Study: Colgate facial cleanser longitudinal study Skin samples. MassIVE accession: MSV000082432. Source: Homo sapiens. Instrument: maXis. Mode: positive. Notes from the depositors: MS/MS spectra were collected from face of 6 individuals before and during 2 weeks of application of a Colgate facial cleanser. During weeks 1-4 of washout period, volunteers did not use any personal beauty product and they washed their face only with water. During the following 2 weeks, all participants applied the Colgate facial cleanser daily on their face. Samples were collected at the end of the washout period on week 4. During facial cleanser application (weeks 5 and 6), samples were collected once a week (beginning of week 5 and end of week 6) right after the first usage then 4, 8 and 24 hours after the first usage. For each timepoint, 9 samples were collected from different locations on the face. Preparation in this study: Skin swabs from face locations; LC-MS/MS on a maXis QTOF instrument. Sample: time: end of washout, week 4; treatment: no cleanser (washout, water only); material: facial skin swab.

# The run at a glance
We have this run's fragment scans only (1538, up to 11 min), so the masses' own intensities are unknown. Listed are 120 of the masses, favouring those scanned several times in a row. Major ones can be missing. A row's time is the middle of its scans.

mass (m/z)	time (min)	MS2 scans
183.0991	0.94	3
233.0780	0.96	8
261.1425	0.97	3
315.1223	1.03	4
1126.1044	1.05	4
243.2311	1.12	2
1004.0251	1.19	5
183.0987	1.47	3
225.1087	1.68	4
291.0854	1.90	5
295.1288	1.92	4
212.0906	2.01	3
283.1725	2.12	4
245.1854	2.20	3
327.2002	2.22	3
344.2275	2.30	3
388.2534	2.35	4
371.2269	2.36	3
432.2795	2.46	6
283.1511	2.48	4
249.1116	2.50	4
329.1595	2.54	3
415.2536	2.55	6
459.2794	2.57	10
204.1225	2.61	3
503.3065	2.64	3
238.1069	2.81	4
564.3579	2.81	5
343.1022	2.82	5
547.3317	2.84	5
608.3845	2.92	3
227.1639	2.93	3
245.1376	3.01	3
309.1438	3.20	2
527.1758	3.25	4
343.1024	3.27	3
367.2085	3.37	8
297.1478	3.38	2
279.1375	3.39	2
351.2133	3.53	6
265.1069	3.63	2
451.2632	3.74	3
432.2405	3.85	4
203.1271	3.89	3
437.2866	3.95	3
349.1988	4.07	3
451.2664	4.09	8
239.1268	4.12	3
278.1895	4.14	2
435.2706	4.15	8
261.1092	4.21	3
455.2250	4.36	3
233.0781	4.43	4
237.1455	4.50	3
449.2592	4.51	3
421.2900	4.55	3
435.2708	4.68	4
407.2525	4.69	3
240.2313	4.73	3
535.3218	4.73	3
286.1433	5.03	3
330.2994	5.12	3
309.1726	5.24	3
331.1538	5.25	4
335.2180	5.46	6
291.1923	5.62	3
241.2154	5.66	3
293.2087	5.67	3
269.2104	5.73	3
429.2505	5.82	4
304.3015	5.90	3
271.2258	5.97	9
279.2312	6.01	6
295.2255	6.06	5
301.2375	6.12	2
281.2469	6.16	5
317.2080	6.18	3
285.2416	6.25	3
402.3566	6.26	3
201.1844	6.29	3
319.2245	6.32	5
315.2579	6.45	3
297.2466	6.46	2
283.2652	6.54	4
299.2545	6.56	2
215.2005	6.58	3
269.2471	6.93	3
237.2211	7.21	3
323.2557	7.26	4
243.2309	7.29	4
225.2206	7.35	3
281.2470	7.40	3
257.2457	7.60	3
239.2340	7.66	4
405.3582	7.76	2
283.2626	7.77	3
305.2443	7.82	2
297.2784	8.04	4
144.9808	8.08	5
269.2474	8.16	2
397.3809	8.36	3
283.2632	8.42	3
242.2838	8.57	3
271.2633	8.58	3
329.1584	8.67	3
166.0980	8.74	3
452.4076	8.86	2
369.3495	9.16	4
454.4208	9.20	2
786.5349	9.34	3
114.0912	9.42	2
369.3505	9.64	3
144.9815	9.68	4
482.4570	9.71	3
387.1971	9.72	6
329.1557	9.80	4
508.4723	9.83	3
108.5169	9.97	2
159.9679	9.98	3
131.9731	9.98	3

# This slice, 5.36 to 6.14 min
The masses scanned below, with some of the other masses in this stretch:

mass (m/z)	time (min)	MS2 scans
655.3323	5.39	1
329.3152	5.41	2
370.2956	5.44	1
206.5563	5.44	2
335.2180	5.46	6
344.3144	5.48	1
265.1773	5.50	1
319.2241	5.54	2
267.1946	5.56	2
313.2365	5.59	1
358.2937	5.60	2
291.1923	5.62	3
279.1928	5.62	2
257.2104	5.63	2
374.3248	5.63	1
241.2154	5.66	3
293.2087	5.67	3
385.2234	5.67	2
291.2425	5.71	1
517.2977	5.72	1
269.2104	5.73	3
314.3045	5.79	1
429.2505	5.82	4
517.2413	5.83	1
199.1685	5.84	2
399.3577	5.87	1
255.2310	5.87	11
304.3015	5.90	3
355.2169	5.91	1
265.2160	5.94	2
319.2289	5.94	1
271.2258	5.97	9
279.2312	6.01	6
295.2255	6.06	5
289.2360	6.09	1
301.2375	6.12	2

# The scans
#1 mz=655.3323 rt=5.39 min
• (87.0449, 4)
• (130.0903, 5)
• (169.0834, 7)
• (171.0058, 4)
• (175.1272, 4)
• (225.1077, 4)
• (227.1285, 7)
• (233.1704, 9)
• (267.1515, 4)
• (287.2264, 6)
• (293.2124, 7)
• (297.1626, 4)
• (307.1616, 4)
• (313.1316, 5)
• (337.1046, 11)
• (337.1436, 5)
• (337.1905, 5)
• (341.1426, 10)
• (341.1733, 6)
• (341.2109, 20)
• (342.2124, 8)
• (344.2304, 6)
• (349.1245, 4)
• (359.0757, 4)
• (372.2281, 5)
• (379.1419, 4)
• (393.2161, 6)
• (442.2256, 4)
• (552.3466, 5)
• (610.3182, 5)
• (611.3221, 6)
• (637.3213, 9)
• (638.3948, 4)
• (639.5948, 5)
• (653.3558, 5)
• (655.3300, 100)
Level 4: C37H45F3N2O5 | [M+H]+.
Peak formulas, by exact mass: 87.0449 C4H7O2+; 171.0058 C8H2F3O+; 552.3466 C35H45F3NO+; 637.3213 C37H44F3N2O4+ (loss of H2O); 655.3300 C37H46F3N2O5+ precursor

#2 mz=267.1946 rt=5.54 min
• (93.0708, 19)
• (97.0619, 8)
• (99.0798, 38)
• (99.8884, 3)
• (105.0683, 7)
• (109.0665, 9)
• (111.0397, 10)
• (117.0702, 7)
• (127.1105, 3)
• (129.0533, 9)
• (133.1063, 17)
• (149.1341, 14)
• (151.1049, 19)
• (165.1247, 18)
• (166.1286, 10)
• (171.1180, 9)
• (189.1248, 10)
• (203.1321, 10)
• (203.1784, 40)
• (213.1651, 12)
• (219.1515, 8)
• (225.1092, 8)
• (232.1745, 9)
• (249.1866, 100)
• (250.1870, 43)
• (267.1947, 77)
Composition C16H27O3+; not identified further. Estimated probability 0.90.
Peak formulas, by exact mass: 93.0708 C7H9+; 99.0798 C6H11O+; 117.0702 C9H9+; 129.0533 C6H9O3+; 171.1180 C13H15+; 203.1784 C15H23+ (loss of CH2O2 + H2O); 213.1651 C16H21+ (loss of 3 H2O); 249.1866 C16H25O2+ (loss of H2O); 267.1947 C16H27O3+ precursor

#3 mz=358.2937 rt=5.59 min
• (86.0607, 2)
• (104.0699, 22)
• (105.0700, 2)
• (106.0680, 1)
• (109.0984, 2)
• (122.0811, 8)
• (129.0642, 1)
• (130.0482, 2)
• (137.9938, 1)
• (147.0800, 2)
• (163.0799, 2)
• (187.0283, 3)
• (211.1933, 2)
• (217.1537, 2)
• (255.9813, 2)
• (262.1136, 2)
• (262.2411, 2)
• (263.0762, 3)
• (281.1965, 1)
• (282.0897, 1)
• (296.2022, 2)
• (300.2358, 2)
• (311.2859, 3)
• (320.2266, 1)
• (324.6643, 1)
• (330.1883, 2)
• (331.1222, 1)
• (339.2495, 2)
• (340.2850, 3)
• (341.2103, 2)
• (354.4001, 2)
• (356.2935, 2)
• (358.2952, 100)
Composition C20H40NO4+; not identified further. Estimated probability 0.95.
Peak formulas, by exact mass: 86.0607 C4H8NO+; 104.0699 C4H10NO2+; 105.0700 C8H9+; 122.0811 C4H12NO3+; 147.0800 C10H11O+; 340.2850 C20H38NO3+ (loss of H2O); 358.2952 C20H40NO4+ precursor

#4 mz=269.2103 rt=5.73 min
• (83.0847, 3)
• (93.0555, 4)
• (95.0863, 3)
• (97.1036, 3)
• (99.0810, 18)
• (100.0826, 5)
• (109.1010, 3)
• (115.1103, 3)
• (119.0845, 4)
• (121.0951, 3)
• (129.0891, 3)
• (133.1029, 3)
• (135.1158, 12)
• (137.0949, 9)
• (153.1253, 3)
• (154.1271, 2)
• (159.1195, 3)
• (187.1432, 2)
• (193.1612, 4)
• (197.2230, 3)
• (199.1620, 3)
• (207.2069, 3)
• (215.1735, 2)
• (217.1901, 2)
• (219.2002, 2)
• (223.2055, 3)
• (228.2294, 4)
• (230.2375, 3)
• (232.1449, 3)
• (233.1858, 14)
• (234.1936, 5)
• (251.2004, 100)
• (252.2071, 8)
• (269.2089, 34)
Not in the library, but it fragments like FA 18:3;O2 offset by -42.0106 = -C2H2O. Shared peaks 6, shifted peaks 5. Formula C16H28O3, [M+H]+. Treat the relationship as a lead only.
Peak formulas, by exact mass: 83.0847 C6H11+; 95.0863 C7H11+; 99.0810 C6H11O+; 109.1010 C8H13+; 135.1158 C10H15+; 137.0949 C9H13O+; 223.2055 C15H27O+ (loss of CH2O2); 251.2004 C16H27O2+ (loss of H2O); 269.2089 C16H29O3+ precursor

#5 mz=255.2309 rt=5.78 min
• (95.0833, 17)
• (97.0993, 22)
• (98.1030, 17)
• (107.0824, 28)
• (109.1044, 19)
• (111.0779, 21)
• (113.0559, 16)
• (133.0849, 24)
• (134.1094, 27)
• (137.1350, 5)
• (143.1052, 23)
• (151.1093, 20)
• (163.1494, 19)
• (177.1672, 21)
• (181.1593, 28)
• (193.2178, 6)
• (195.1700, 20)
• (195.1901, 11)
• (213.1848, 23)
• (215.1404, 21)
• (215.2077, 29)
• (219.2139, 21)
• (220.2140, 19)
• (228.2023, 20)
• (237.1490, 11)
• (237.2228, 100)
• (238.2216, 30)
Tentatively the lipid FA 16:1 (C16H30O2, [M+H]+). Much of the strong signal is not assigned to this ion.

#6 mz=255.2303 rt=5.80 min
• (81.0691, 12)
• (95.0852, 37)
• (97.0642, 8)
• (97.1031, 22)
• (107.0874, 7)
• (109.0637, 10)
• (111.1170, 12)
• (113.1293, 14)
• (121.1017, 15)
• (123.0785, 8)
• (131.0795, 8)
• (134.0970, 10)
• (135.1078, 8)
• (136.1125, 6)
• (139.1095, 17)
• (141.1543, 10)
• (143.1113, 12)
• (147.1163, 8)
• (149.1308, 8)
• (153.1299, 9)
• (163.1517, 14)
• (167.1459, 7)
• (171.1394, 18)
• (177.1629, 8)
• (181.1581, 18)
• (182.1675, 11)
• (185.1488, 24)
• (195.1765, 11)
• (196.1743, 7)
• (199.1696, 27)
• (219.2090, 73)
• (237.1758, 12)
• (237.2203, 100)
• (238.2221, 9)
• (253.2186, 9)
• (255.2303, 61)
Composition C16H31O2+; not identified further. Estimated probability 0.99.
Peak formulas, by exact mass: 81.0691 C6H9+; 95.0852 C7H11+; 97.0642 C6H9O+; 109.0637 C7H9O+; 111.1170 C8H15+; 121.1017 C9H13+; 177.1629 C13H21+; 181.1581 C12H21O+ (loss of C4H10O); 199.1696 C12H23O2+ (loss of C4H8); 219.2090 C16H27+ (loss of 2 H2O); 237.2203 C16H29O+ (loss of H2O); 255.2303 C16H31O2+ precursor

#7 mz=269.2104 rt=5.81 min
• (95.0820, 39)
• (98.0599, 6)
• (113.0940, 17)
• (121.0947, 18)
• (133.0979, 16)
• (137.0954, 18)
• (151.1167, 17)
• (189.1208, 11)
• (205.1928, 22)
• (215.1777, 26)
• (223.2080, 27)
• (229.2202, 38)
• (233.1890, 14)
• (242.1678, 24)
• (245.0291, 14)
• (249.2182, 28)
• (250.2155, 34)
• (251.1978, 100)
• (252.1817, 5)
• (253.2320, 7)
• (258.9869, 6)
Neutral losses: 2 H2O to 233.1890, 3 H2O to 215.1777.

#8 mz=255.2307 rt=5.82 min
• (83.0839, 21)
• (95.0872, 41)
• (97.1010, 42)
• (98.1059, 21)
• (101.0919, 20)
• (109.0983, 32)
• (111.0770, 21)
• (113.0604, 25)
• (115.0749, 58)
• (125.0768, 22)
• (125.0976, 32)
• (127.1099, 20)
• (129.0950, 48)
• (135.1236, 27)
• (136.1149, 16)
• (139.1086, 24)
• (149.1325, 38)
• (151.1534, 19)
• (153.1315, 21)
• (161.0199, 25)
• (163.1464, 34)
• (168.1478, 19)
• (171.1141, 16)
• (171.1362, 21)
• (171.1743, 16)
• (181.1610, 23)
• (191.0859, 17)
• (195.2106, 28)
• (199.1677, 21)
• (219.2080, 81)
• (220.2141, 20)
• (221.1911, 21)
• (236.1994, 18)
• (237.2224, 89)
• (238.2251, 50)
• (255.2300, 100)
Composition C16H31O2+; not identified further. Much of the strong signal is not assigned to this ion.

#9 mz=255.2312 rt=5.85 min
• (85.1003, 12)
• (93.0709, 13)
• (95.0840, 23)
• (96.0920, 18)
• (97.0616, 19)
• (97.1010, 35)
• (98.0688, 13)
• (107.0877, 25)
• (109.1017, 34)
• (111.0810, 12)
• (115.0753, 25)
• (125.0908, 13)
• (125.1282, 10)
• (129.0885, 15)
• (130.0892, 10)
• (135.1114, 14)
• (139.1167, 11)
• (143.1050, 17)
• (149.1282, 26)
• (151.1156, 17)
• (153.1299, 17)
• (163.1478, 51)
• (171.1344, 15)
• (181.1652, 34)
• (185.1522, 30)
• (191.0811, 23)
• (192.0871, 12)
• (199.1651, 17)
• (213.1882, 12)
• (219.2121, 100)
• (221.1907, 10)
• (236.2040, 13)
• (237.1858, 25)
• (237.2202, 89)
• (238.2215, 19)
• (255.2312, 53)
Composition C16H31O2+; not identified further. Much of the strong signal is not assigned to this ion.

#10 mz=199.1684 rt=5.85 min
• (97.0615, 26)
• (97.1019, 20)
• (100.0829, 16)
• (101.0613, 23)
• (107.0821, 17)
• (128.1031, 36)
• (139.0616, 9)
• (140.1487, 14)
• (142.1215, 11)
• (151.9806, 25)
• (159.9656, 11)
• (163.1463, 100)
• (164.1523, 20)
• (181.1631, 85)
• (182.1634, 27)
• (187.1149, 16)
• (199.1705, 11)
Composition C12H23O2+; not identified further. Much of the strong signal is not assigned to this ion.

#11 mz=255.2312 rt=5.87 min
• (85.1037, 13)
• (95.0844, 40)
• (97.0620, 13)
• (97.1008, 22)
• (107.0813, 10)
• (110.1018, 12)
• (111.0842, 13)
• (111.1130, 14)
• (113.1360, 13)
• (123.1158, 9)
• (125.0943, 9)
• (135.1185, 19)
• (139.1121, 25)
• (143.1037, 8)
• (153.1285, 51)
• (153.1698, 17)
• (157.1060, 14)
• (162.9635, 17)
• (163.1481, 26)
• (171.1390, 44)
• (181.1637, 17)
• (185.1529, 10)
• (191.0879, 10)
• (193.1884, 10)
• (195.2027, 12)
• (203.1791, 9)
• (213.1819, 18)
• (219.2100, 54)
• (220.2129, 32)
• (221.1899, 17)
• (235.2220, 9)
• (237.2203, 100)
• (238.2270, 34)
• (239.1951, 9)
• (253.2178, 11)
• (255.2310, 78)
Composition C16H31O2+; not identified further. Estimated probability 1.00.
Peak formulas, by exact mass: 95.0844 C7H11+; 97.1008 C7H13+; 123.1158 C9H15+; 139.1121 C9H15O+; 171.1390 C10H19O2+ (loss of C6H12); 185.1529 C11H21O2+ (loss of C5H10); 203.1791 C15H23+; 219.2100 C16H27+ (loss of 2 H2O); 221.1899 C15H25O+; 237.2203 C16H29O+ (loss of H2O); 255.2310 C16H31O2+ precursor

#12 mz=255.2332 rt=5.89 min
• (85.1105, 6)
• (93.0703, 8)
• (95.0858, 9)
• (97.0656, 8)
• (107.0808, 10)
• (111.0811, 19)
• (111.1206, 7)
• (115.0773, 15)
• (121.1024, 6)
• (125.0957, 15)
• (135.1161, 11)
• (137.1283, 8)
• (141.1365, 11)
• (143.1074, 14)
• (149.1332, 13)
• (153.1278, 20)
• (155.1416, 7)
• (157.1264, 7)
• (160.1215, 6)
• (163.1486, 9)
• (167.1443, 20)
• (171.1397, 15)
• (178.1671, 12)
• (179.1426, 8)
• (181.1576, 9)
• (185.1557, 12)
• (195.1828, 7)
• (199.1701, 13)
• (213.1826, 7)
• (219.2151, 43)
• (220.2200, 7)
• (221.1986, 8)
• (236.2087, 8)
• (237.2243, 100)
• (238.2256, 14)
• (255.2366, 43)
Composition C16H31O2+; not identified further.

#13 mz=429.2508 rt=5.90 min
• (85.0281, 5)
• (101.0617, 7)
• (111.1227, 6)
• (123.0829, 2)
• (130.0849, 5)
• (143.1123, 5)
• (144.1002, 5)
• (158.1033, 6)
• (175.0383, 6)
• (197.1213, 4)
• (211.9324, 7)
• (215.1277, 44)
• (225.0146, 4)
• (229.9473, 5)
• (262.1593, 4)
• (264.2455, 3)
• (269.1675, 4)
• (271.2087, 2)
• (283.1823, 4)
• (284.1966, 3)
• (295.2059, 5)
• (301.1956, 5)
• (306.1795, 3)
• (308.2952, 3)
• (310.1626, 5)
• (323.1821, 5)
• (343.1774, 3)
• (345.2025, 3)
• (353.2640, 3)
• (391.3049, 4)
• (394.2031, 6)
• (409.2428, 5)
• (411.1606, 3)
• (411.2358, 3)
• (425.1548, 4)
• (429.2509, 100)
Ion formula probably C19H41O8S+. A better scan would help confirm this.

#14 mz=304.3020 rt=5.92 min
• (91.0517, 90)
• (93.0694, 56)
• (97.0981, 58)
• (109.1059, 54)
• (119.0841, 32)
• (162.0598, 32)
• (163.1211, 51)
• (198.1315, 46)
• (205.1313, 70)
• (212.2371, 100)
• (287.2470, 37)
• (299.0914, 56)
Composition C21H38N+; not identified further. A better scan would help confirm this.

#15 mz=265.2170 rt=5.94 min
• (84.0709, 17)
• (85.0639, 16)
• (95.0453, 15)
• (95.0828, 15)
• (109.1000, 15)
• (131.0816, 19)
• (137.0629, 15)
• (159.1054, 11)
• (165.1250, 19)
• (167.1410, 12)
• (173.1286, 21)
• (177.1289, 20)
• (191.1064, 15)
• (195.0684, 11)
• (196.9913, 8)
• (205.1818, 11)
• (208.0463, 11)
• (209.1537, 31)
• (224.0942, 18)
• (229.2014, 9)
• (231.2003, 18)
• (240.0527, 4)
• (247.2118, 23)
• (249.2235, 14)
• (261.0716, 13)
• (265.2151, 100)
Ion formula probably C17H29O2+. A better scan would help confirm this. Much of the strong signal is not assigned to this ion.

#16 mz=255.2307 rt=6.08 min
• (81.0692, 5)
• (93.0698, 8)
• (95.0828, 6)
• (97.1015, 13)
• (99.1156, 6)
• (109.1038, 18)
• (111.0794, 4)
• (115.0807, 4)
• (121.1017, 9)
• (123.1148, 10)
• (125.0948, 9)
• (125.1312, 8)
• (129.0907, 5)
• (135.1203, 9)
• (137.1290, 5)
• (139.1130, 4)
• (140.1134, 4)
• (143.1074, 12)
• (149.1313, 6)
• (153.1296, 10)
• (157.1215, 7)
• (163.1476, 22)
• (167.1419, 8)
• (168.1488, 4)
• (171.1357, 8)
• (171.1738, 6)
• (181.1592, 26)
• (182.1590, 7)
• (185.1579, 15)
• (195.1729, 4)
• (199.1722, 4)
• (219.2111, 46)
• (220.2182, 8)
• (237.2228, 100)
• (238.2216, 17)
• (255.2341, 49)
Composition C16H31O2+; not identified further. Estimated probability 1.00.
Peak formulas, by exact mass: 81.0692 C6H9+; 93.0698 C7H9+; 97.1015 C7H13+; 99.1156 C7H15+; 121.1017 C9H13+; 125.0948 C8H13O+; 125.1312 C9H17+; 129.0907 C7H13O2+; 143.1074 C8H15O2+; 157.1215 C9H17O2+ (loss of C7H14); 167.1419 C11H19O+ (loss of C5H12O); 171.1738 C11H23O+ (loss of C5H8O); 181.1592 C12H21O+ (loss of C4H10O); 219.2111 C16H27+ (loss of 2 H2O); 237.2228 C16H29O+ (loss of H2O); 255.2341 C16H31O2+ precursor

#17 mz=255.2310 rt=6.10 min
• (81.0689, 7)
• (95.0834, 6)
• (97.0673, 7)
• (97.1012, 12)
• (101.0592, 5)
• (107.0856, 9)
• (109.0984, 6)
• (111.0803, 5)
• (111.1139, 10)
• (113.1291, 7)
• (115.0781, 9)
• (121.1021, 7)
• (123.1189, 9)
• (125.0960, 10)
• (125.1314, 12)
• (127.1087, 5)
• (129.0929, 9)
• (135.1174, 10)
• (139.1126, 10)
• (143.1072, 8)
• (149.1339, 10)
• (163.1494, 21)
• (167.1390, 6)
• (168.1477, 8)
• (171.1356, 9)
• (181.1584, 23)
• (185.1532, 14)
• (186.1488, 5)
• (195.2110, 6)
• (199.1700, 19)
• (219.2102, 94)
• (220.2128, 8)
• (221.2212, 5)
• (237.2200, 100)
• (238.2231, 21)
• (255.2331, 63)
Composition C16H31O2+; not identified further. Estimated probability 1.00.
Peak formulas, by exact mass: 81.0689 C6H9+; 97.1012 C7H13+; 101.0592 C5H9O2+; 107.0856 C8H11+; 111.0803 C7H11O+; 121.1021 C9H13+; 125.0960 C8H13O+; 125.1314 C9H17+; 135.1174 C10H15+; 139.1126 C9H15O+; 143.1072 C8H15O2+; 181.1584 C12H21O+ (loss of C4H10O); 185.1532 C11H21O2+ (loss of C5H10); 195.2110 C14H27+ (loss of C2H4O2); 199.1700 C12H23O2+ (loss of C4H8); 219.2102 C16H27+ (loss of 2 H2O); 237.2200 C16H29O+ (loss of H2O); 255.2331 C16H31O2+ precursor

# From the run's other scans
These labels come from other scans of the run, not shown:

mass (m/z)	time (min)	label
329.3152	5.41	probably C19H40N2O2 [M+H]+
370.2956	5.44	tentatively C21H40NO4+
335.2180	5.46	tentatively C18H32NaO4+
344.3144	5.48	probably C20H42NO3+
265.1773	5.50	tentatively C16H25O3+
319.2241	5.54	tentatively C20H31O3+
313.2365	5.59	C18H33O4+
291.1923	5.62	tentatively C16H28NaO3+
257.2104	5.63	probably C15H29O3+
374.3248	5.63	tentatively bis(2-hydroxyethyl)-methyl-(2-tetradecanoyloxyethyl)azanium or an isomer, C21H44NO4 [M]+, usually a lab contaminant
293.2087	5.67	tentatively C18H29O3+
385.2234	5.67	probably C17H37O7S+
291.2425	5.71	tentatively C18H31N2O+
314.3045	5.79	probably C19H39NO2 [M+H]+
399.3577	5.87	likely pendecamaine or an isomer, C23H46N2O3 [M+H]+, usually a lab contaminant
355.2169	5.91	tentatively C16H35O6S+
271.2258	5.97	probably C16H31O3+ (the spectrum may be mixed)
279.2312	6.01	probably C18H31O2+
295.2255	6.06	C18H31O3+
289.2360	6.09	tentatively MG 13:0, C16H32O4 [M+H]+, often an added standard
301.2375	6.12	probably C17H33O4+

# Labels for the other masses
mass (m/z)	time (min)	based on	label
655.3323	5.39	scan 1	probably C37H45F3N2O5 [M+H]+
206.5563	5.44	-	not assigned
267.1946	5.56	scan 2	C16H27O3+
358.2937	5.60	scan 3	C20H40NO4+
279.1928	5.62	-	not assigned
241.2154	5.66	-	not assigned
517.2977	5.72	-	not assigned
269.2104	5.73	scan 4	probably C16H28O3 [M+H]+
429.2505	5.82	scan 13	tentatively C19H41O8S+
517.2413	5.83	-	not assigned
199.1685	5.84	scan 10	probably C12H23O2+ (the spectrum may be mixed)
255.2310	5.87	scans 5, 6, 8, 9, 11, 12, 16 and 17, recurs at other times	tentatively FA 16:1, C16H30O2 [M+H]+ (the spectrum may be mixed) (perhaps background, or a peak's tail)
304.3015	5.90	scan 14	probably C21H38N+
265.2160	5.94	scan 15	tentatively C17H29O2+ (the spectrum may be mixed)
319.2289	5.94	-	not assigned